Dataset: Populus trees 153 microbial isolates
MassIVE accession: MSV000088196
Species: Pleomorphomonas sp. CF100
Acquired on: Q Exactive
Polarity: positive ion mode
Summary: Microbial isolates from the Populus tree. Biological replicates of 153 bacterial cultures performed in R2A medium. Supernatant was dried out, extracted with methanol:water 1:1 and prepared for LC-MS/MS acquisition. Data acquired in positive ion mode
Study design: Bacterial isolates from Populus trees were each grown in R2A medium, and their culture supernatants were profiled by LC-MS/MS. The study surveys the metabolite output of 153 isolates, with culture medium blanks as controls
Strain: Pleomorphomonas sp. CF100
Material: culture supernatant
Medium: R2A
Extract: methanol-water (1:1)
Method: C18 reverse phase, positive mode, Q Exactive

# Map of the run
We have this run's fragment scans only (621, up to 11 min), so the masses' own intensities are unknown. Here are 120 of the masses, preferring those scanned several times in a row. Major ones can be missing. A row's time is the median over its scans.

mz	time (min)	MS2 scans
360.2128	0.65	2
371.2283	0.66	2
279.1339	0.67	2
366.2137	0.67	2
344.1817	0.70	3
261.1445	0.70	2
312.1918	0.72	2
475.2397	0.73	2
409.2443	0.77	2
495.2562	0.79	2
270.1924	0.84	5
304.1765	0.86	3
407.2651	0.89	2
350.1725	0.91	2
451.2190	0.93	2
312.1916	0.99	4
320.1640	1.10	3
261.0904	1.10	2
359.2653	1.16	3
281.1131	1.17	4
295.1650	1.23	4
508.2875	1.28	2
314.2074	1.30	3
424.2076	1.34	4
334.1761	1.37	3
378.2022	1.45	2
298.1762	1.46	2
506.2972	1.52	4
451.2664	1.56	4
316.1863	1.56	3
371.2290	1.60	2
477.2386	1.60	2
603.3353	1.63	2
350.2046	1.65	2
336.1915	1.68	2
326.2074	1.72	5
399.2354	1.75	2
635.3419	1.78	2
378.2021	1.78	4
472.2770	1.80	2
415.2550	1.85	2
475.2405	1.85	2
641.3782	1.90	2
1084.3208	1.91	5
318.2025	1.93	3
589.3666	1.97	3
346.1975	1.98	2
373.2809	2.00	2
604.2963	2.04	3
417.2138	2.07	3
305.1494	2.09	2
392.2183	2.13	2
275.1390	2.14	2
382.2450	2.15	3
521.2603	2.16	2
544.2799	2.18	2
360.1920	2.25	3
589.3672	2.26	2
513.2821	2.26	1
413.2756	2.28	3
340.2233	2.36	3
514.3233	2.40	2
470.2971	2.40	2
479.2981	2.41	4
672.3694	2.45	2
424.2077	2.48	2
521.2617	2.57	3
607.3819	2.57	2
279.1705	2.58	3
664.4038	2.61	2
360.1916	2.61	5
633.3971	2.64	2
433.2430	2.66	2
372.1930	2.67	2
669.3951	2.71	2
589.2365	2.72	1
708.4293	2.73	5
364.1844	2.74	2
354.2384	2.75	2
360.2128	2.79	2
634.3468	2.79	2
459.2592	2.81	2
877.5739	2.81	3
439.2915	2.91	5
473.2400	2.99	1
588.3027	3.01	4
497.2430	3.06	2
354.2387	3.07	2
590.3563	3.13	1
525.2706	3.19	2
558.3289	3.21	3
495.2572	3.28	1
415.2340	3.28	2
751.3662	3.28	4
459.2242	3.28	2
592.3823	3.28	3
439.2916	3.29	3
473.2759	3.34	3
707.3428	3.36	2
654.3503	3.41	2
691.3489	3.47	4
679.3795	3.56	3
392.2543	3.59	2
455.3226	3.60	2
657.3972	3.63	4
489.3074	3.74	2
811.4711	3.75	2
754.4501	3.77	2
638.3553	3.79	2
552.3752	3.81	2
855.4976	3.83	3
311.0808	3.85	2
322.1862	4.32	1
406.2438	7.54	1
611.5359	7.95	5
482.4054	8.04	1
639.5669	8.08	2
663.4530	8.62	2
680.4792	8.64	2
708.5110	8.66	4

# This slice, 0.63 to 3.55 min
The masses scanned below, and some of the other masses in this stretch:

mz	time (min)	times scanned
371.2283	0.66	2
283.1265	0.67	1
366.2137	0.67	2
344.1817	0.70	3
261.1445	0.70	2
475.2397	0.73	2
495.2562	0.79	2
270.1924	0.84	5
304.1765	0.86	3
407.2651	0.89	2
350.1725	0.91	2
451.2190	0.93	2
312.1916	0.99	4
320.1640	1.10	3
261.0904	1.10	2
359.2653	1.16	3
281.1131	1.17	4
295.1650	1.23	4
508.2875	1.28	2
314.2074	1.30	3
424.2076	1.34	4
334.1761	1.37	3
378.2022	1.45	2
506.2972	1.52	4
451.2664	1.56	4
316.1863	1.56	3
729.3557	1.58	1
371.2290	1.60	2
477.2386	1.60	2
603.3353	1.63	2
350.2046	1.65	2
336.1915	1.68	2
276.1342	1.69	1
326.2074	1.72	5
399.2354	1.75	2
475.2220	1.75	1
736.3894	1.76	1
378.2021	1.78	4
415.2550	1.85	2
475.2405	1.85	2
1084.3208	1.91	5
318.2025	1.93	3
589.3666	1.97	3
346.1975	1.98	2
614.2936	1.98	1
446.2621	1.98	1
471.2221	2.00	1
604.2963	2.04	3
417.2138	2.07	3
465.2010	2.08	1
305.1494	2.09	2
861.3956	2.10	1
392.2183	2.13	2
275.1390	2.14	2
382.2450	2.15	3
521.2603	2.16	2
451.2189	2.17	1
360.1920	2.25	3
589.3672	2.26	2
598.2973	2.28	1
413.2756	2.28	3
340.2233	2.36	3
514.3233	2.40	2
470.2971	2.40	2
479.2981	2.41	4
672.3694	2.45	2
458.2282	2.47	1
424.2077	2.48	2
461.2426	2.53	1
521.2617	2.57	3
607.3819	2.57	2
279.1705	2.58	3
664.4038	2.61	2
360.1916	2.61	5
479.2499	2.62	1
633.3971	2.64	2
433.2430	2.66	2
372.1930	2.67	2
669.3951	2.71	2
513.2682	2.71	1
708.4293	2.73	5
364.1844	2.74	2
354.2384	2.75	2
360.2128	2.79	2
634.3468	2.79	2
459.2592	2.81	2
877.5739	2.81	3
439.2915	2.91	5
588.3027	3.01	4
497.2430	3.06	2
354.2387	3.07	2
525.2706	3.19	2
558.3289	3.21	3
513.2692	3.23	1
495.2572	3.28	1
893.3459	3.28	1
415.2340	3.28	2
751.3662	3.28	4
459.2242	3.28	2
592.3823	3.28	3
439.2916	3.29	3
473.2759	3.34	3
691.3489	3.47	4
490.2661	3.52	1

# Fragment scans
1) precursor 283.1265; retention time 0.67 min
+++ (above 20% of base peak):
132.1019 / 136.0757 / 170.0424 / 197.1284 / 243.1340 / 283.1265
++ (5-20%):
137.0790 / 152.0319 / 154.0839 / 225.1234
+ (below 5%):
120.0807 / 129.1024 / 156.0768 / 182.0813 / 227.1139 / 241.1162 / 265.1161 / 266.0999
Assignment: C11H20N2NaO5+; most likely C11H20N2O5 as [M+Na]+. No structure assigned. Class: Carboxylic acids and derivatives.
Fragment ions:
- 132.1019 = C6H14NO2+
- 136.0757 = C8H10NO+
- 152.0319 = C5H7NNaO3+
- 154.0839 = C6H13NNaO2+
- 170.0424 = C5H9NNaO4+
- 182.0813 = C9H12NO3+
- 197.1284 = C10H17N2O2+ (loss of CH3NaO3)
- 225.1234 = C11H17N2O3+
- 241.1162 = C9H18N2NaO4+ (loss of C2H2O)
- 243.1340 = C11H19N2O4+ (loss of HNaO)
- 265.1161 = C11H18N2NaO4+ (loss of H2O)
- 266.0999 = C11H17NNaO5+ (loss of NH3)
- 283.1265 = precursor

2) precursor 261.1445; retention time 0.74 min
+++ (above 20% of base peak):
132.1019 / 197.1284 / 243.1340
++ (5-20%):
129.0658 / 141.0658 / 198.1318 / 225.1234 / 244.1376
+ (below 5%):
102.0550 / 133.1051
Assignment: Comes out with scan 1, and the two masses fit one molecule, C11H20N2O5, as [M+Na]+ there and [M+H]+ here. Tentatively Glu-Leu, CC(C)CC(NC(=O)C(N)CCC(=O)O)C(=O)O or a related isomer (C11H20N2O5, [M+H]+).
Candidates for C11H20N2O5 [M+H]+, with the chance of each:
- Glu-Leu, CC(C)CC(NC(=O)C(N)CCC(=O)O)C(=O)O 34%
- glutamylisoleucine, CCC(C)C(NC(=O)C(N)CCC(=O)O)C(=O)O 5%
- none of these 61%
Fragment ions:
- 129.0658 = C5H9N2O2+
- 132.1019 = C6H14NO2+
- 141.0658 = C6H9N2O2+
- 197.1284 = C10H17N2O2+ (loss of CH2O2 + H2O)
- 225.1234 = C11H17N2O3+ (loss of 2 H2O)
- 243.1340 = C11H19N2O4+ (loss of H2O)

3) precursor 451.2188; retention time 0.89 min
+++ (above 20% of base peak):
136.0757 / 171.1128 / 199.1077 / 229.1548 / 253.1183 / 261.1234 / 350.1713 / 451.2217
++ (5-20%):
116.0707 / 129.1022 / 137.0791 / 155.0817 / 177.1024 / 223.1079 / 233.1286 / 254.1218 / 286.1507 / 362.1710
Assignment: C21H31N4O7+; most likely C21H30N4O7 as [M+H]+. No structure assigned. Class: Polypeptides.
Fragment ions:
- 116.0707 = C5H10NO2+
- 136.0757 = C8H10NO+
- 155.0817 = C7H11N2O2+
- 171.1128 = C8H15N2O2+
- 177.1024 = C10H13N2O+
- 199.1077 = C9H15N2O3+
- 223.1079 = C11H15N2O3+
- 229.1548 = C11H21N2O3+
- 233.1286 = C13H17N2O2+
- 253.1183 = C12H17N2O4+
- 261.1234 = C14H17N2O3+
- 350.1713 = C17H24N3O5+
- 362.1710 = C18H24N3O5+ (loss of C3H7NO2)
- 451.2217 = precursor

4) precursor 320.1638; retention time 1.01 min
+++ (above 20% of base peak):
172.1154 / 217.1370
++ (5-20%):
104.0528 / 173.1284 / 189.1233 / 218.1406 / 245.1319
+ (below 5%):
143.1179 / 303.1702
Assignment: C13H26N3O4S+; most likely C13H25N3O4S as [M+H]+. No structure assigned. Class: Carboxylic acids and derivatives.
Candidates for C13H25N3O4S [M+H]+, with the chance of each:
- Met-Leu-Gly, CSCCC(N)C(=O)NC(CC(C)C)C(=O)NCC(=O)O 11%
- Met-Ile-Gly, CCC(C)C(NC(=O)C(N)CCSC)C(=O)NCC(=O)O 8%
- none of these 81%
Fragment ions:
- 104.0528 = C4H10NS+
- 172.1154 = C9H18NS+
- 173.1284 = C8H17N2O2+
- 189.1233 = C8H17N2O3+
- 217.1370 = C10H21N2OS+
- 245.1319 = C11H21N2O2S+ (loss of C2H5NO2)

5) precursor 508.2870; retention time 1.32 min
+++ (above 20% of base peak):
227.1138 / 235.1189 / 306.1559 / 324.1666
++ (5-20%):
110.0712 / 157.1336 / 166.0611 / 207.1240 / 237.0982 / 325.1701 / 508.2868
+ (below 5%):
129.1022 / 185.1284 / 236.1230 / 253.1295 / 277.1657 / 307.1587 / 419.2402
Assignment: C23H38N7O6+; most likely C23H37N7O6 as [M+H]+. No structure assigned. Class: Polypeptides.
Candidates for C23H37N7O6 [M+H]+, with the chance of each:
- CC(C)CC(NC(=O)C(C)N)C(=O)N1CCCC1C(=O)NC(Cc1c[nH]cn1)C(=O)NC(C)C(=O)O 18%
- CCC(C)C(NC(=O)C(C)N)C(=O)N1CCCC1C(=O)NC(Cc1cnc[nH]1)C(=O)NC(C)C(=O)O (in silico) 3%
- none of these 79%
Fragment ions:
- 110.0712 = C5H8N3+
- 157.1336 = C8H17N2O+
- 166.0611 = C7H8N3O2+
- 207.1240 = C10H15N4O+
- 227.1138 = C9H15N4O3+
- 235.1189 = C11H15N4O2+
- 237.0982 = C10H13N4O3+
- 306.1559 = C14H20N5O3+
- 324.1666 = C14H22N5O4+
- 419.2402 = C20H31N6O4+ (loss of C3H7NO2)
- 508.2868 = precursor

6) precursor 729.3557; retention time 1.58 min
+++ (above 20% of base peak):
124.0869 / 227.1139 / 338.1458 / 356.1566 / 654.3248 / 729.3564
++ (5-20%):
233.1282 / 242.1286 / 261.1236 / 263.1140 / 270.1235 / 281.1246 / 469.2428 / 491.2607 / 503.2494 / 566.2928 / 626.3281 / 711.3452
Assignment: C34H49N8O10+; most likely C34H48N8O10 as [M+H]+. No structure assigned.
Fragment ions:
- 124.0869 = C6H10N3+
- 227.1139 = C9H15N4O3+
- 233.1282 = C13H17N2O2+
- 242.1286 = C14H16N3O+
- 261.1236 = C14H17N2O3+
- 263.1140 = C12H15N4O3+
- 270.1235 = C15H16N3O2+
- 281.1246 = C12H17N4O4+
- 503.2494 = C25H35N4O7+
- 566.2928 = C25H40N7O8+
- 654.3248 = C32H44N7O8+ (loss of C2H5NO2)
- 711.3452 = C34H47N8O9+ (loss of H2O)
- 729.3564 = precursor

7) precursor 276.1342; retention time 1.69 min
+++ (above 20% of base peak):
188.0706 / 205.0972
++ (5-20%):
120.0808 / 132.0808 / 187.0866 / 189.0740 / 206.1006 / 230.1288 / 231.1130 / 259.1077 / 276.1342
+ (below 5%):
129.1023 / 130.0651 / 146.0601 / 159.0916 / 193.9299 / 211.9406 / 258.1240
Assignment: The ion is C14H18N3O3+. Class: Carboxylic acids and derivatives.
Fragment ions:
- 130.0651 = C9H8N+
- 132.0808 = C9H10N+
- 187.0866 = C11H11N2O+ (loss of C3H7NO2)
- 188.0706 = C11H10NO2+ (loss of C3H8N2O)
- 205.0972 = C11H13N2O2+ (loss of C3H5NO)
- 230.1288 = C13H16N3O+ (loss of CH2O2)
- 231.1130 = C13H15N2O2+ (loss of CH3NO)
- 259.1077 = C14H15N2O3+ (loss of NH3)
- 276.1342 = precursor

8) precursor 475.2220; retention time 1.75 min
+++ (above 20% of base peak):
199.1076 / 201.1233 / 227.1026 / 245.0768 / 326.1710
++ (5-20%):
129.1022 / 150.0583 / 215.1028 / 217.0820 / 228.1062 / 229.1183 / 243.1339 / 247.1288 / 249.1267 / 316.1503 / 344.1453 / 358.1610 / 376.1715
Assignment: C20H35N4O7S+; most likely C20H34N4O7S as [M+H]+. No structure assigned.
Fragment ions:
- 150.0583 = C5H12NO2S+
- 199.1076 = C9H15N2O3+
- 201.1233 = C9H17N2O3+
- 215.1028 = C9H15N2O4+
- 217.0820 = C8H13N2O5+
- 227.1026 = C10H15N2O4+
- 229.1183 = C10H17N2O4+
- 243.1339 = C11H19N2O4+
- 245.0768 = C9H13N2O6+
- 247.1288 = C10H19N2O5+
- 316.1503 = C13H22N3O6+
- 326.1710 = C15H24N3O5+
- 344.1453 = C14H22N3O7+
- 358.1610 = C15H24N3O7+

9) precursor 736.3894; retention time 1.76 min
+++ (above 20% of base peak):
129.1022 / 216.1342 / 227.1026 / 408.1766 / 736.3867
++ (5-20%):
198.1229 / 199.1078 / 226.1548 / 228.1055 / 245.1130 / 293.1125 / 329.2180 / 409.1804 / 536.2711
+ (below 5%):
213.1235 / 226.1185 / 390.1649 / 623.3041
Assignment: C34H54N7O11+; most likely C34H53N7O11 as [M+H]+. No structure assigned. Class: Carboxylic acids and derivatives.
Fragment ions:
- 199.1078 = C9H15N2O3+
- 213.1235 = C10H17N2O3+
- 216.1342 = C9H18N3O3+
- 226.1185 = C10H16N3O3+
- 226.1548 = C11H20N3O2+
- 227.1026 = C10H15N2O4+
- 245.1130 = C10H17N2O5+
- 329.2180 = C15H29N4O4+
- 408.1766 = C19H26N3O7+
- 536.2711 = C25H38N5O8+
- 623.3041 = C28H43N6O10+
- 736.3867 = precursor

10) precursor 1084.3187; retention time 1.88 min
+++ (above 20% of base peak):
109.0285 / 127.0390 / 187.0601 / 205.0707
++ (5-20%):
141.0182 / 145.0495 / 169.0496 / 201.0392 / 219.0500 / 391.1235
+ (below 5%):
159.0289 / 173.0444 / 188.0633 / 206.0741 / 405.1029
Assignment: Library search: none. No formula scored well. By mass alone: 127.0390 C6H7O3+, 109.0285 C6H5O2+.

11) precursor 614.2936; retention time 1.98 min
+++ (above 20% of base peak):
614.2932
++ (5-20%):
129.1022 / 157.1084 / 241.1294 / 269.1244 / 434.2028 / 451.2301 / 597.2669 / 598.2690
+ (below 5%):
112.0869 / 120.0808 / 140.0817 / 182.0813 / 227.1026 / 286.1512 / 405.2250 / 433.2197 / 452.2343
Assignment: C29H40N7O8+; most likely C29H39N7O8 as [M+H]+. No structure assigned. Class: Polypeptides.
Candidates for C29H39N7O8 [M+H]+, with the chance of each:
- N=C(N)NCCCC(N)C(=O)NC(CCC(=O)O)C(=O)NC(Cc1ccccc1)C(=O)NC(Cc1ccc(O)cc1)C(=O)O (in silico) 16%
- none of these 84%
Fragment ions:
- 112.0869 = C5H10N3+
- 140.0817 = C6H10N3O+
- 157.1084 = C6H13N4O+
- 182.0813 = C9H12NO3+
- 227.1026 = C10H15N2O4+
- 241.1294 = C10H17N4O3+
- 286.1512 = C11H20N5O4+
- 433.2197 = C20H29N6O5+
- 434.2028 = C20H28N5O6+
- 451.2301 = C20H31N6O6+
- 597.2669 = C29H37N6O8+ (loss of NH3)
- 614.2932 = precursor

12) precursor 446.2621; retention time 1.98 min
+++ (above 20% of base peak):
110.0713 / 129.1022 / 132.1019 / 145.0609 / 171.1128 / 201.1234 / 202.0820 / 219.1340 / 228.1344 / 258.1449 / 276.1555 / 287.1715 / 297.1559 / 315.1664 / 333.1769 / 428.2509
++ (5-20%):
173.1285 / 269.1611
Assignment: C19H36N5O7+; most likely C19H35N5O7 as [M+H]+. No structure assigned. Class: Polypeptides.
Fragment ions:
- 110.0713 = C5H8N3+
- 132.1019 = C6H14NO2+
- 145.0609 = C5H9N2O3+
- 171.1128 = C8H15N2O2+
- 173.1285 = C8H17N2O2+
- 201.1234 = C9H17N2O3+
- 202.0820 = C7H12N3O4+
- 219.1340 = C9H19N2O4+
- 228.1344 = C10H18N3O3+
- 258.1449 = C11H20N3O4+
- 269.1611 = C12H21N4O3+
- 276.1555 = C11H22N3O5+
- 287.1715 = C12H23N4O4+
- 297.1559 = C13H21N4O4+
- 315.1664 = C13H23N4O5+
- 333.1769 = C13H25N4O6+
- 428.2509 = C19H34N5O6+ (loss of H2O)

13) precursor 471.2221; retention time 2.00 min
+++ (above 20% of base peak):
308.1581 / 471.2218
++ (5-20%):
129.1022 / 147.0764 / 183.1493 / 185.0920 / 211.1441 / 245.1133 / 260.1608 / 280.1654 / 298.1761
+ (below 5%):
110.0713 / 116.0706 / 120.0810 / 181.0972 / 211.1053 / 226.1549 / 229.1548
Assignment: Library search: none. No formula scored well. By mass alone: 147.0764 C5H11N2O3+, 116.0706 C5H10NO2+, 110.0713 C5H8N3+.

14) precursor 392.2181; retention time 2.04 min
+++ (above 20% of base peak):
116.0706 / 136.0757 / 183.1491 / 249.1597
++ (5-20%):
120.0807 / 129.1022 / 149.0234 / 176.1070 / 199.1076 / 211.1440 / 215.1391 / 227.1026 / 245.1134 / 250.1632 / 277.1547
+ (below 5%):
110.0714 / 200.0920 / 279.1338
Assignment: C20H30N3O5+; most likely C20H29N3O5 as [M+H]+. No structure assigned.
Fragment ions:
- 110.0714 = C5H8N3+
- 116.0706 = C5H10NO2+
- 136.0757 = C8H10NO+
- 149.0234 = C8H5O3+
- 176.1070 = C11H14NO+
- 183.1491 = C10H19N2O+
- 199.1076 = C9H15N2O3+
- 200.0920 = C9H14NO4+
- 211.1440 = C11H19N2O2+
- 215.1391 = C10H19N2O3+
- 227.1026 = C10H15N2O4+
- 245.1134 = C10H17N2O5+
- 249.1597 = C14H21N2O2+
- 277.1547 = C15H21N2O3+
- 279.1338 = C14H19N2O4+

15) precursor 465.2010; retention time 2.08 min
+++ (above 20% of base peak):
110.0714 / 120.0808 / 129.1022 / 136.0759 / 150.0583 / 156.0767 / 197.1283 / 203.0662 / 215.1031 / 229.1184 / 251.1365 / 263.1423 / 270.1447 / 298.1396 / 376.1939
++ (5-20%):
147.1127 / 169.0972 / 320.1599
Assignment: C18H33N4O8S+; most likely C18H32N4O8S as [M+H]+. No structure assigned. Class: Polypeptides.
Fragment ions:
- 110.0714 = C5H8N3+
- 136.0759 = C8H10NO+
- 147.1127 = C6H15N2O2+
- 150.0583 = C5H12NO2S+
- 156.0767 = C6H10N3O2+
- 169.0972 = C8H13N2O2+
- 197.1283 = C10H17N2O2+
- 203.0662 = C7H11N2O5+
- 215.1031 = C9H15N2O4+
- 229.1184 = C10H17N2O4+
- 263.1423 = C11H23N2O3S+
- 270.1447 = C12H20N3O4+
- 298.1396 = C13H20N3O5+
- 320.1599 = C16H22N3O4+

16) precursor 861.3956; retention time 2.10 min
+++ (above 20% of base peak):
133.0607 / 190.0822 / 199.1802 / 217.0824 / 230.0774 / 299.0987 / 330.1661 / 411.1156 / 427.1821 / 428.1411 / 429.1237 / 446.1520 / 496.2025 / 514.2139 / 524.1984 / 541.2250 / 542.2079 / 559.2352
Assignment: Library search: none. No formula scored well.

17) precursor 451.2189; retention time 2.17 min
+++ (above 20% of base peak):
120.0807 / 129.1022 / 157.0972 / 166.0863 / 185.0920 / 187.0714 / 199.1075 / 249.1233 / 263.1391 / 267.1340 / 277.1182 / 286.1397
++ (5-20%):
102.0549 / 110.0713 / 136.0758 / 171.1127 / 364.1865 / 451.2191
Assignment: C21H31N4O7+; most likely C21H30N4O7 as [M+H]+. No structure assigned. Class: Polypeptides.
Candidates for C21H30N4O7 [M+H]+, with the chance of each:
- CC(O)C(NC(=O)C1CCCN1C(=O)C(N)CO)C(=O)NC(Cc1ccccc1)C(=O)O (in silico) 10%
- none of these 90%
Fragment ions:
- 102.0549 = C4H8NO2+
- 110.0713 = C5H8N3+
- 136.0758 = C8H10NO+
- 157.0972 = C7H13N2O2+
- 166.0863 = C9H12NO2+
- 171.1127 = C8H15N2O2+
- 185.0920 = C8H13N2O3+
- 187.0714 = C7H11N2O4+
- 199.1075 = C9H15N2O3+
- 249.1233 = C13H17N2O3+
- 263.1391 = C14H19N2O3+
- 267.1340 = C13H19N2O4+
- 277.1182 = C14H17N2O4+
- 286.1397 = C12H20N3O5+
- 364.1865 = C18H26N3O5+ (loss of C3H5NO2)
- 451.2191 = precursor

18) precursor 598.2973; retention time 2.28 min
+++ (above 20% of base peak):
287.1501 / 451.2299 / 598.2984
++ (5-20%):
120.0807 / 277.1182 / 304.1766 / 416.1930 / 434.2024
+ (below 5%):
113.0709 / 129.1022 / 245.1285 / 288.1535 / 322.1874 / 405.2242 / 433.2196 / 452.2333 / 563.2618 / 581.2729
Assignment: C29H40N7O7+; most likely C29H39N7O7 as [M+H]+. No structure assigned. Class: Polypeptides.
Candidates for C29H39N7O7 [M+H]+, with the chance of each:
- N=C(N)NCCCC(NC(=O)C(N)Cc1ccccc1)C(=O)NC(CCC(=O)O)C(=O)NC(Cc1ccccc1)C(=O)O (in silico) 17%
- none of these 83%
Fragment ions:
- 113.0709 = C5H9N2O+
- 245.1285 = C14H17N2O2+
- 277.1182 = C14H17N2O4+
- 405.2242 = C19H29N6O4+
- 416.1930 = C20H26N5O5+
- 433.2196 = C20H29N6O5+
- 434.2024 = C20H28N5O6+
- 451.2299 = C20H31N6O6+
- 563.2618 = C29H35N6O6+ (loss of H2O + NH3)
- 581.2729 = C29H37N6O7+ (loss of NH3)
- 598.2984 = precursor

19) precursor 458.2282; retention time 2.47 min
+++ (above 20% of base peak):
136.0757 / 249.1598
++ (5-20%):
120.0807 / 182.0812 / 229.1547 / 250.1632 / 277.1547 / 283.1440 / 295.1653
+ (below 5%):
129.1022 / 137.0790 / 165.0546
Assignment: C24H32N3O6+; most likely C24H31N3O6 as [M+H]+. No structure assigned. Class: Polypeptides.
Fragment ions:
- 136.0757 = C8H10NO+
- 182.0812 = C9H12NO3+
- 229.1547 = C11H21N2O3+
- 249.1598 = C14H21N2O2+
- 277.1547 = C15H21N2O3+
- 283.1440 = C17H19N2O2+
- 295.1653 = C15H23N2O4+

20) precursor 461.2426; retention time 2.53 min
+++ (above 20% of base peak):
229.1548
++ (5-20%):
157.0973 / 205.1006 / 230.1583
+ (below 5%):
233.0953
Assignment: The ion is C20H37N4O6S+. Class: Carboxylic acids and derivatives.
Fragment ions:
- 157.0973 = C7H13N2O2+
- 229.1548 = C11H21N2O3+

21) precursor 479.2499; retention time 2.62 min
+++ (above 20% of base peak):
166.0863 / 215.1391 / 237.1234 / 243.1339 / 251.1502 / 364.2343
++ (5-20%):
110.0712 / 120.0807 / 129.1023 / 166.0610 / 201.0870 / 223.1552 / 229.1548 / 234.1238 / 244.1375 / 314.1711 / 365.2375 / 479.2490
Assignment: C23H35N4O7+; most likely C23H34N4O7 as [M+H]+. No structure assigned.
Fragment ions:
- 110.0712 = C5H8N3+
- 166.0610 = C7H8N3O2+
- 166.0863 = C9H12NO2+
- 201.0870 = C8H13N2O4+
- 215.1391 = C10H19N2O3+
- 229.1548 = C11H21N2O3+
- 234.1238 = C12H16N3O2+
- 237.1234 = C12H17N2O3+
- 243.1339 = C11H19N2O4+
- 251.1502 = C12H19N4O2+
- 314.1711 = C14H24N3O5+
- 479.2490 = precursor

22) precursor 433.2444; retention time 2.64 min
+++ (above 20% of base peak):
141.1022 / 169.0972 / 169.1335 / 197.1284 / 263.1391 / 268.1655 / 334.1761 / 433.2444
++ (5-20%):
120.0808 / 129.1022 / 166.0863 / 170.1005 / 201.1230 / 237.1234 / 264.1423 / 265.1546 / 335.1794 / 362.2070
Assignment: C22H33N4O5+; most likely C22H32N4O5 as [M+H]+. No structure assigned. Class: Polypeptides.
Fragment ions:
- 141.1022 = C7H13N2O+
- 166.0863 = C9H12NO2+
- 169.0972 = C8H13N2O2+
- 169.1335 = C9H17N2O+
- 197.1284 = C10H17N2O2+
- 201.1230 = C9H17N2O3+
- 237.1234 = C12H17N2O3+
- 263.1391 = C14H19N2O3+
- 265.1546 = C14H21N2O3+
- 268.1655 = C13H22N3O3+
- 334.1761 = C17H24N3O4+ (loss of C5H9NO)
- 362.2070 = C19H28N3O4+ (loss of C3H5NO)
- 433.2444 = precursor

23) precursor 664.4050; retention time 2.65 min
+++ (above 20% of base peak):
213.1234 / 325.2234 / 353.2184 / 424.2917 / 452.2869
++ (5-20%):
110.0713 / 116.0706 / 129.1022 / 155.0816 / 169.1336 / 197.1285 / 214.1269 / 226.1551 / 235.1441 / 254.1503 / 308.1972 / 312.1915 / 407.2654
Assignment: C32H54N7O8+; most likely C32H53N7O8 as [M+H]+. No structure assigned. Class: Polypeptides.
Fragment ions:
- 110.0713 = C5H8N3+
- 116.0706 = C5H10NO2+
- 155.0816 = C7H11N2O2+
- 169.1336 = C9H17N2O+
- 197.1285 = C10H17N2O2+
- 213.1234 = C10H17N2O3+
- 226.1551 = C11H20N3O2+
- 235.1441 = C13H19N2O2+
- 254.1503 = C12H20N3O3+
- 308.1972 = C16H26N3O3+
- 312.1915 = C15H26N3O4+
- 452.2869 = C22H38N5O5+

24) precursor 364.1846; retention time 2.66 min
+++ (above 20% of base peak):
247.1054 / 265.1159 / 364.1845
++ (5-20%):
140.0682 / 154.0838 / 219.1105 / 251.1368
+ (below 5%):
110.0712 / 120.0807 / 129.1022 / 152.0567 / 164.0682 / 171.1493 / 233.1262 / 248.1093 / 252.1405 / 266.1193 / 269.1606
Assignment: C16H27N3NaO5+; most likely C16H27N3O5 as [M+Na]+. No structure assigned.
Fragment ions:
- 110.0712 = C5H8N3+
- 140.0682 = C5H11NNaO2+
- 154.0838 = C6H13NNaO2+
- 164.0682 = C7H11NNaO2+
- 171.1493 = C9H19N2O+
- 219.1105 = C10H16N2NaO2+
- 233.1262 = C11H18N2NaO2+
- 247.1054 = C11H16N2NaO3+
- 251.1368 = C11H20N2NaO3+
- 265.1159 = C11H18N2NaO4+ (loss of C5H9NO)
- 364.1845 = precursor

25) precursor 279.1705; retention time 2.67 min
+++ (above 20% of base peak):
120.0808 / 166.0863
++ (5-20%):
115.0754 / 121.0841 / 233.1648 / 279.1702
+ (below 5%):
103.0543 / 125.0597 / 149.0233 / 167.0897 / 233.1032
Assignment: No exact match. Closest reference: Glycyl-L-phenylalanine, NCC(=O)NC(Cc1ccccc1)C(=O)O ([M+H]+ 223.1077), shifted by +56.0626 (+C4H8). (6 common, 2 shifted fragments) So [M+H]+ of C15H22N2O3. Treat the relationship as a lead only.
Fragment ions:
- 103.0543 = C8H7+
- 166.0863 = C9H12NO2+
- 233.1648 = C14H21N2O+ (loss of CH2O2)
- 279.1702 = precursor

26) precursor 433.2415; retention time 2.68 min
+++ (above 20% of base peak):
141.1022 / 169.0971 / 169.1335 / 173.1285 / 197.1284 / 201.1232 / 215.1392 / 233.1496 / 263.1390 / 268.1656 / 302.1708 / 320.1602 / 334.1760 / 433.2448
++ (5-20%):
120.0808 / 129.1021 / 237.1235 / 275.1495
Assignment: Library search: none. Candidate ion formulas, none certain: C17H33N6O7+, score 0.08. By mass alone: 173.1285 C8H17N2O2+, 169.1335 C9H17N2O+, 169.0971 C8H13N2O2+, 141.1022 C7H13N2O+.

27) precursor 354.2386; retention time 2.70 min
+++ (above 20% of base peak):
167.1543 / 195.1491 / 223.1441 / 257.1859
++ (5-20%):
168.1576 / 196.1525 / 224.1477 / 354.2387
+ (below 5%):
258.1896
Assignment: C18H32N3O4+; most likely C18H31N3O4 as [M+H]+. No structure assigned. Class: Carboxylic acids and derivatives.
Fragment ions:
- 167.1543 = C10H19N2+
- 195.1491 = C11H19N2O+
- 223.1441 = C12H19N2O2+
- 257.1859 = C13H25N2O3+ (loss of C5H7NO)
- 354.2387 = precursor

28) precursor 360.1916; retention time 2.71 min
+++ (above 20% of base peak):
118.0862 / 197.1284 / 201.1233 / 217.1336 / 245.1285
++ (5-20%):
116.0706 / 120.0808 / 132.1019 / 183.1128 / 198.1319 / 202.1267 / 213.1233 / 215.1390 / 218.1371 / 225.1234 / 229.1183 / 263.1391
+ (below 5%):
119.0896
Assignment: C19H26N3O4+; most likely C19H25N3O4 as [M+H]+. No structure assigned. Class: Polypeptides.
Candidates for C19H25N3O4 [M+H]+, with the chance of each:
- Pro-Phe-Pro, O=C(NC(Cc1ccccc1)C(=O)N1CCCC1C(=O)O)C1CCCN1 46%
- Phe-Pro-Pro, NC(Cc1ccccc1)C(=O)N1CCCC1C(=O)N1CCCC1C(=O)O 19%
- none of these 35%
Fragment ions:
- 116.0706 = C5H10NO2+
- 118.0862 = C5H12NO2+
- 132.1019 = C6H14NO2+
- 183.1128 = C9H15N2O2+
- 197.1284 = C10H17N2O2+
- 201.1233 = C9H17N2O3+
- 213.1233 = C10H17N2O3+
- 215.1390 = C10H19N2O3+
- 217.1336 = C13H17N2O+
- 225.1234 = C11H17N2O3+
- 229.1183 = C10H17N2O4+
- 245.1285 = C14H17N2O2+
- 263.1391 = C14H19N2O3+ (loss of C5H7NO)

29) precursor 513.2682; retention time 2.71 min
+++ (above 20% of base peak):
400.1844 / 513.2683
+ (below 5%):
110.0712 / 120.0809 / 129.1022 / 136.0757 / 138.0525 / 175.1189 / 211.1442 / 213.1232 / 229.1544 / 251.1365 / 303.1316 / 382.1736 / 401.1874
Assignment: C25H38N4NaO6+; most likely C25H38N4O6 as [M+Na]+. No structure assigned.
Fragment ions:
- 136.0757 = C8H10NO+
- 138.0525 = C5H9NNaO2+
- 251.1365 = C11H20N2NaO3+
- 303.1316 = C14H20N2NaO4+
- 400.1844 = C19H27N3NaO5+
- 513.2683 = precursor

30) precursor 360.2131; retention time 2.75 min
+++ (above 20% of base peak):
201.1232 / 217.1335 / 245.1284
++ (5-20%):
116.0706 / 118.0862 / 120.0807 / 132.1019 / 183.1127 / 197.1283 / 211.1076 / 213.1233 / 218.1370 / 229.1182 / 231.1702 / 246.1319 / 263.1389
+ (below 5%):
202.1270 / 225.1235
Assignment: C16H30N3O6+; most likely C16H29N3O6 as [M+H]+. No structure assigned.
Fragment ions:
- 116.0706 = C5H10NO2+
- 118.0862 = C5H12NO2+
- 132.1019 = C6H14NO2+
- 183.1127 = C9H15N2O2+
- 197.1283 = C10H17N2O2+
- 201.1232 = C9H17N2O3+
- 211.1076 = C10H15N2O3+
- 213.1233 = C10H17N2O3+
- 217.1335 = C13H17N2O+
- 229.1182 = C10H17N2O4+
- 231.1702 = C11H23N2O3+
- 245.1284 = C14H17N2O2+
- 263.1389 = C14H19N2O3+

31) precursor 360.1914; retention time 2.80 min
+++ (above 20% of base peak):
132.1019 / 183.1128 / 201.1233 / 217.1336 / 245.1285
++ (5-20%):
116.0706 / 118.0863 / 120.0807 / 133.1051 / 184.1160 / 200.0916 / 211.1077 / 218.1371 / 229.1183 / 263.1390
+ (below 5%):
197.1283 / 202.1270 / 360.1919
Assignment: C19H26N3O4+; most likely C19H25N3O4 as [M+H]+. No structure assigned. Class: Polypeptides.
Candidates for C19H25N3O4 [M+H]+, with the chance of each:
- Pro-Phe-Pro, O=C(NC(Cc1ccccc1)C(=O)N1CCCC1C(=O)O)C1CCCN1 46%
- Phe-Pro-Pro, NC(Cc1ccccc1)C(=O)N1CCCC1C(=O)N1CCCC1C(=O)O 19%
- none of these 35%
Fragment ions:
- 116.0706 = C5H10NO2+
- 118.0863 = C5H12NO2+
- 132.1019 = C6H14NO2+
- 183.1128 = C9H15N2O2+
- 197.1283 = C10H17N2O2+
- 200.0916 = C9H14NO4+
- 201.1233 = C9H17N2O3+
- 211.1077 = C10H15N2O3+
- 217.1336 = C13H17N2O+
- 229.1183 = C10H17N2O4+
- 245.1285 = C14H17N2O2+
- 263.1390 = C14H19N2O3+ (loss of C5H7NO)
- 360.1919 = precursor

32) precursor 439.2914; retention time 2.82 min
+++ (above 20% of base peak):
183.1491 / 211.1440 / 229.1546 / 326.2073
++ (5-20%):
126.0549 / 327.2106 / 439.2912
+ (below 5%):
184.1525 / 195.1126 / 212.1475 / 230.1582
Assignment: C22H39N4O5+; most likely C22H38N4O5 as [M+H]+. No structure assigned.
Candidates for C22H38N4O5 [M+H]+, with the chance of each:
- CC(C)CC(N)C(=O)N1CCCC1C(=O)N1CCCC1C(=O)NC(CC(C)C)C(=O)O 9%
- CCC(C)C(N)C(=O)N1CCCC1C(=O)N1CCCC1C(=O)NC(CC(C)C)C(=O)O (in silico) 7%
- CCC(C)C(NC(=O)C1CCCN1C(=O)C1CCCN1C(=O)C(N)CC(C)C)C(=O)O (in silico) 4%
- CCC(C)C(N)C(=O)N1CCCC1C(=O)N1CCCC1C(=O)NC(C(=O)O)C(C)CC (in silico) 4%
- none of these 76%
Fragment ions:
- 126.0549 = C6H8NO2+
- 183.1491 = C10H19N2O+
- 211.1440 = C11H19N2O2+
- 229.1546 = C11H21N2O3+
- 326.2073 = C16H28N3O4+
- 439.2912 = precursor

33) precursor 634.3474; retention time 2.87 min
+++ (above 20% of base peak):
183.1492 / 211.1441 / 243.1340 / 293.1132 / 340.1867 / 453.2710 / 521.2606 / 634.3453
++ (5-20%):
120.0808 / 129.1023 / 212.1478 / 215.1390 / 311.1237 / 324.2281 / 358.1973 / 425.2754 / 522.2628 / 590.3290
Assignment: C31H48N5O9+; most likely C31H47N5O9 as [M+H]+. No structure assigned. Class: Polypeptides.
Fragment ions:
- 183.1492 = C10H19N2O+
- 211.1441 = C11H19N2O2+
- 215.1390 = C10H19N2O3+
- 243.1340 = C11H19N2O4+
- 293.1132 = C14H17N2O5+
- 311.1237 = C14H19N2O6+
- 324.2281 = C17H30N3O3+
- 340.1867 = C16H26N3O5+
- 358.1973 = C16H28N3O6+
- 453.2710 = C22H37N4O6+
- 521.2606 = C25H37N4O8+
- 634.3453 = precursor

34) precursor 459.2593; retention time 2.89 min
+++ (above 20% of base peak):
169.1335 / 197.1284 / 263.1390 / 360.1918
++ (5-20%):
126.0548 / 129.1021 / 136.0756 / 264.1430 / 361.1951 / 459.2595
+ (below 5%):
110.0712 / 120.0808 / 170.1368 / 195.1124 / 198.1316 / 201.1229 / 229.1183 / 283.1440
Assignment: C24H35N4O5+; most likely C24H34N4O5 as [M+H]+. No structure assigned. Class: Polypeptides.
Candidates for C24H34N4O5 [M+H]+, with the chance of each:
- CC(C)C(N)C(=O)N1CCCC1C(=O)N1CCCC1C(=O)NC(Cc1ccccc1)C(=O)O (in silico) 23%
- none of these 77%
Fragment ions:
- 126.0548 = C6H8NO2+
- 136.0756 = C8H10NO+
- 169.1335 = C9H17N2O+
- 195.1124 = C10H15N2O2+
- 197.1284 = C10H17N2O2+
- 263.1390 = C14H19N2O3+
- 360.1918 = C19H26N3O4+ (loss of C5H9NO)
- 459.2595 = precursor

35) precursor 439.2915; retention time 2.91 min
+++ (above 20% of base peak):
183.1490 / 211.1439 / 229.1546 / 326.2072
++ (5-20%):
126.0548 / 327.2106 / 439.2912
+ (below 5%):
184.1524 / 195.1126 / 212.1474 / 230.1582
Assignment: C22H39N4O5+; most likely C22H38N4O5 as [M+H]+. No structure assigned. Class: Polypeptides.
Candidates for C22H38N4O5 [M+H]+, with the chance of each:
- CC(C)CC(N)C(=O)N1CCCC1C(=O)N1CCCC1C(=O)NC(CC(C)C)C(=O)O 9%
- CCC(C)C(N)C(=O)N1CCCC1C(=O)N1CCCC1C(=O)NC(CC(C)C)C(=O)O (in silico) 7%
- CCC(C)C(NC(=O)C1CCCN1C(=O)C1CCCN1C(=O)C(N)CC(C)C)C(=O)O (in silico) 4%
- CCC(C)C(N)C(=O)N1CCCC1C(=O)N1CCCC1C(=O)NC(C(=O)O)C(C)CC (in silico) 4%
- none of these 76%
Fragment ions:
- 126.0548 = C6H8NO2+
- 183.1490 = C10H19N2O+
- 211.1439 = C11H19N2O2+
- 229.1546 = C11H21N2O3+
- 326.2072 = C16H28N3O4+
- 439.2912 = precursor

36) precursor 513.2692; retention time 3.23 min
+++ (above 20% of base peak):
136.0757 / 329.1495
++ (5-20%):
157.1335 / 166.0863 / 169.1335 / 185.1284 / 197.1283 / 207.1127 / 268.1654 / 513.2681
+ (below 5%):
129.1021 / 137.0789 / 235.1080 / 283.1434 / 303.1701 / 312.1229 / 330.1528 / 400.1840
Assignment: Ion formula probably C25H38N4NaO6+. This ion alone may not settle the call.
Fragment ions:
- 136.0757 = C8H10NO+
- 157.1335 = C8H17N2O+
- 166.0863 = C9H12NO2+
- 169.1335 = C9H17N2O+
- 185.1284 = C9H17N2O2+
- 197.1283 = C10H17N2O2+
- 207.1127 = C11H15N2O2+
- 235.1080 = C12H15N2O3+
- 268.1654 = C13H22N3O3+
- 329.1495 = C18H21N2O4+
- 513.2681 = precursor

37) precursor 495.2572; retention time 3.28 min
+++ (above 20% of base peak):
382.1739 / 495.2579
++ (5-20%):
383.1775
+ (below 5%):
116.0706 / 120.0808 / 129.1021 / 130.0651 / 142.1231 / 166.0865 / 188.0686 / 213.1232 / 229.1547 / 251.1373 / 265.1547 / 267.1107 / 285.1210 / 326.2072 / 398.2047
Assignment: C25H36N4NaO5+; most likely C25H36N4O5 as [M+Na]+. No structure assigned. This ion alone may not settle the call.
Fragment ions:
- 229.1547 = C11H21N2O3+
- 285.1210 = C14H18N2NaO3+
- 326.2072 = C16H28N3O4+
- 382.1739 = C19H25N3NaO4+
- 495.2579 = precursor

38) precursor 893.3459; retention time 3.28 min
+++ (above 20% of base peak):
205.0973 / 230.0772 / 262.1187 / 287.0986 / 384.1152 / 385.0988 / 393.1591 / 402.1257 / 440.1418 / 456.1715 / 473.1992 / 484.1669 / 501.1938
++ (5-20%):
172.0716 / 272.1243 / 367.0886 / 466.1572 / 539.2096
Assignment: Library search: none. No formula scored well. By mass alone: 172.0716 C6H10N3O3+.

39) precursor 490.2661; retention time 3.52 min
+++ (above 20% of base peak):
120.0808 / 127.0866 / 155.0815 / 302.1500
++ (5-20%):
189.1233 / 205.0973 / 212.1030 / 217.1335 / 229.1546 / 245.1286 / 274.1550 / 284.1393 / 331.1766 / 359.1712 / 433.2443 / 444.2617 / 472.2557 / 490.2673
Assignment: Tentatively CCC(C)C(NC(=O)C1CCCN1C(=O)CN)C(=O)NCC(=O)NC(Cc1ccccc1)C(=O)O or a related isomer (C24H35N5O6, [M+H]+). Class: Polypeptides.
Fragment ions:
- 127.0866 = C6H11N2O+
- 155.0815 = C7H11N2O2+
- 189.1233 = C8H17N2O3+
- 205.0973 = C11H13N2O2+
- 212.1030 = C9H14N3O3+
- 217.1335 = C13H17N2O+
- 229.1546 = C11H21N2O3+
- 245.1286 = C14H17N2O2+
- 274.1550 = C15H20N3O2+
- 284.1393 = C16H18N3O2+
- 302.1500 = C16H20N3O3+
- 331.1766 = C17H23N4O3+
- 359.1712 = C18H23N4O4+
- 433.2443 = C22H33N4O5+ (loss of C2H3NO)
- 444.2617 = C23H34N5O4+ (loss of CH2O2)
- 472.2557 = C24H34N5O5+ (loss of H2O)
- 490.2673 = precursor

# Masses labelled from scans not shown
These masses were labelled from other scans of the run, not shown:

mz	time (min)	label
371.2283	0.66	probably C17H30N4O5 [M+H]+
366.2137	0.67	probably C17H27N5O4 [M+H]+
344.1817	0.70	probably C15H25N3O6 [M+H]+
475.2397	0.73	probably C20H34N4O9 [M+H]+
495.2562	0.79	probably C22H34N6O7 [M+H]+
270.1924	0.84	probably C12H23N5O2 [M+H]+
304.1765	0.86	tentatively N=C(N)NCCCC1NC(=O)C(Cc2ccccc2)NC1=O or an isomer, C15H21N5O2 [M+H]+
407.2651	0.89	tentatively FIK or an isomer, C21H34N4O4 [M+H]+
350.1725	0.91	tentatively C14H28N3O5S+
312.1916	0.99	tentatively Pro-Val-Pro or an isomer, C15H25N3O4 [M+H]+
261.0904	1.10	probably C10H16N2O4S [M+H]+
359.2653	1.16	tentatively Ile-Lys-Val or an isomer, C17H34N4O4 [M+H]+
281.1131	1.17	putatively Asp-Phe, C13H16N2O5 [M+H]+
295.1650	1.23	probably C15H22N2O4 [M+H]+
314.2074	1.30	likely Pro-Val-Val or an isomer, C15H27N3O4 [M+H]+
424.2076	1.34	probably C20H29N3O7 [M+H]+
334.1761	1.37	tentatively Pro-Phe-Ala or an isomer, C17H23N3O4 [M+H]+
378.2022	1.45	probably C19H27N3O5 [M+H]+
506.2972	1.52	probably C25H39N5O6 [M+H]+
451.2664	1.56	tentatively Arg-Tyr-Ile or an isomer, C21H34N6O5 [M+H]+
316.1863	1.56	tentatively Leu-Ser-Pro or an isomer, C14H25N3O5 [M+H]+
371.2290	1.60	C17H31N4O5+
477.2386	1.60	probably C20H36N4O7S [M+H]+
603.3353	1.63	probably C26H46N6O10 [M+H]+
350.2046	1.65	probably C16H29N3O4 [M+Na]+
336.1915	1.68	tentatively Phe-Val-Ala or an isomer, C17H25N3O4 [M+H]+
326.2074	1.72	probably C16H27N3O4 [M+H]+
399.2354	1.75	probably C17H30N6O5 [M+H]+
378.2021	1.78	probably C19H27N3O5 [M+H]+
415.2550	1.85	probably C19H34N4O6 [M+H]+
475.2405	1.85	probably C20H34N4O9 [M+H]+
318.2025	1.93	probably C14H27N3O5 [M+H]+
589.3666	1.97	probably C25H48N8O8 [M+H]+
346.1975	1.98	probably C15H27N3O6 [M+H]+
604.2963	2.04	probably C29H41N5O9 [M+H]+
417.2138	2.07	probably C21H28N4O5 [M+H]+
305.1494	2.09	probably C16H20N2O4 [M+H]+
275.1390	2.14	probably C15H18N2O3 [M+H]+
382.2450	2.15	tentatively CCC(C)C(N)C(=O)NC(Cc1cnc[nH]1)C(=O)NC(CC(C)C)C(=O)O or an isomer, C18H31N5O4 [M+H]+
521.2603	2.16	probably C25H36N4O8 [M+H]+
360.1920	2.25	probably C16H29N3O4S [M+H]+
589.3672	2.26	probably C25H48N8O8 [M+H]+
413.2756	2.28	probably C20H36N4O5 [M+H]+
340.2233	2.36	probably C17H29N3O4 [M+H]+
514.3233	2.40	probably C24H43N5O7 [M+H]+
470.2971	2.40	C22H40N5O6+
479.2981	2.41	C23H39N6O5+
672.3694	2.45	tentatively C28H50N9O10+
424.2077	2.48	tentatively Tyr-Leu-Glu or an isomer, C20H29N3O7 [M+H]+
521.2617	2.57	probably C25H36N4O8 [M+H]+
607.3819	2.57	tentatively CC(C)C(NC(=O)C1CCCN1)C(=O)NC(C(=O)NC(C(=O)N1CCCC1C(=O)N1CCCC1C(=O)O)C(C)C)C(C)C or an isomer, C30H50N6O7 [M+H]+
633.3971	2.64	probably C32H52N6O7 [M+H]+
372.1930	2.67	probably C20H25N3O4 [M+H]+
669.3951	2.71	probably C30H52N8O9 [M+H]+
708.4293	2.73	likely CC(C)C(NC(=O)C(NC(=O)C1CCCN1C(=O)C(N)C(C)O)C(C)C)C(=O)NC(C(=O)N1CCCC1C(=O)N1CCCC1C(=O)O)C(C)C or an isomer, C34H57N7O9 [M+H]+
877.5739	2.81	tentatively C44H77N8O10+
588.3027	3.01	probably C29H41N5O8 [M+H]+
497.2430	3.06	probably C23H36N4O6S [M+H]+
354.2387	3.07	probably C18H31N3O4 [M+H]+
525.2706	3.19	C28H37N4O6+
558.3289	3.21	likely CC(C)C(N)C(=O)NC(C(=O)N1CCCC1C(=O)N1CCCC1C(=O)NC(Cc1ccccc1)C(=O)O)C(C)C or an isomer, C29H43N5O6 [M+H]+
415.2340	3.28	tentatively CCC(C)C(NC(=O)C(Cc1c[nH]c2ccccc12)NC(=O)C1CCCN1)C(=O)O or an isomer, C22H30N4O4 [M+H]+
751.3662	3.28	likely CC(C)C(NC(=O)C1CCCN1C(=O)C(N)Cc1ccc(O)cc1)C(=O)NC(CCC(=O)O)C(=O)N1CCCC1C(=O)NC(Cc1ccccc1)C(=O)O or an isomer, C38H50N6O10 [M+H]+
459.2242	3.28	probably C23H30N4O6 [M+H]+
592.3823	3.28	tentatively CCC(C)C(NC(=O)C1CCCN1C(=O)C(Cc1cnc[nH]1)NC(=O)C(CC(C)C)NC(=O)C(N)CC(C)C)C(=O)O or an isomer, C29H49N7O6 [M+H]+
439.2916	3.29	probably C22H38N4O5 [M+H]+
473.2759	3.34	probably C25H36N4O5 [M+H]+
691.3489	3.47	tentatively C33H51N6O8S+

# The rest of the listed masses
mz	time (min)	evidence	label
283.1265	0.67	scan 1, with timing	probably [M+Na]+ of the molecule that gives 261.1445 (tentatively Glu-Leu or an isomer)
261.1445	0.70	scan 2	tentatively Glu-Leu or an isomer, C11H20N2O5 [M+H]+
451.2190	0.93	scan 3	probably C21H30N4O7 [M+H]+
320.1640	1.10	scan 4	probably C13H25N3O4S [M+H]+
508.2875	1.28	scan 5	probably C23H37N7O6 [M+H]+
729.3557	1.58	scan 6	probably C34H48N8O10 [M+H]+
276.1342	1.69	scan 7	C14H18N3O3+
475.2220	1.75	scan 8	probably C20H34N4O7S [M+H]+
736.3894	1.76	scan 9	probably C34H53N7O11 [M+H]+
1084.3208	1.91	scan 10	unknown
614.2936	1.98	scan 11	probably C29H39N7O8 [M+H]+
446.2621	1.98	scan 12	probably C19H35N5O7 [M+H]+
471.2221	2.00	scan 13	unknown
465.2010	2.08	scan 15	probably C18H32N4O8S [M+H]+
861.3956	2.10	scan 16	unknown
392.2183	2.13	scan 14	probably C20H29N3O5 [M+H]+
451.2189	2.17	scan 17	probably C21H30N4O7 [M+H]+
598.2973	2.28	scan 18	probably C29H39N7O7 [M+H]+
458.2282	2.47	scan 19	probably C24H31N3O6 [M+H]+
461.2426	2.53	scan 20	C20H37N4O6S+
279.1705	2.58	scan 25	probably C15H22N2O3 [M+H]+
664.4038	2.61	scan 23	probably C32H53N7O8 [M+H]+
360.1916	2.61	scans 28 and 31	probably C19H25N3O4 [M+H]+
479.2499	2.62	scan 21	probably C23H34N4O7 [M+H]+
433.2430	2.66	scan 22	probably C22H32N4O5 [M+H]+
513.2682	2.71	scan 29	probably C25H38N4O6 [M+Na]+
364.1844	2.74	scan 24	probably C16H27N3O5 [M+Na]+
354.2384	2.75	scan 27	probably C18H31N3O4 [M+H]+
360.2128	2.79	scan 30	probably C16H29N3O6 [M+H]+
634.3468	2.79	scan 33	probably C31H47N5O9 [M+H]+
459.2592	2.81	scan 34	probably C24H34N4O5 [M+H]+
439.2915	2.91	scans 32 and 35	probably C22H38N4O5 [M+H]+
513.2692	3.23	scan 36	tentatively C25H38N4NaO6+
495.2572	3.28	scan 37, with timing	probably [M+Na]+ of the molecule that gives 473.2759 (C25H36N4O5)
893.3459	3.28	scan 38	unknown
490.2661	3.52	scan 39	tentatively CCC(C)C(NC(=O)C1CCCN1C(=O)CN)C(=O)NCC(=O)NC(Cc1ccccc1)C(=O)O or an isomer, C24H35N5O6 [M+H]+

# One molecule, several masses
- At 0.70 min, 2 masses probably come from one molecule, tentatively Glu-Leu or an isomer (C11H20N2O5): 261.1445 [M+H]+ and 283.1265 [M+Na]+.
- At 3.34 min, 2 masses probably come from one molecule, C25H36N4O5: 473.2759 [M+H]+ and 495.2572 [M+Na]+.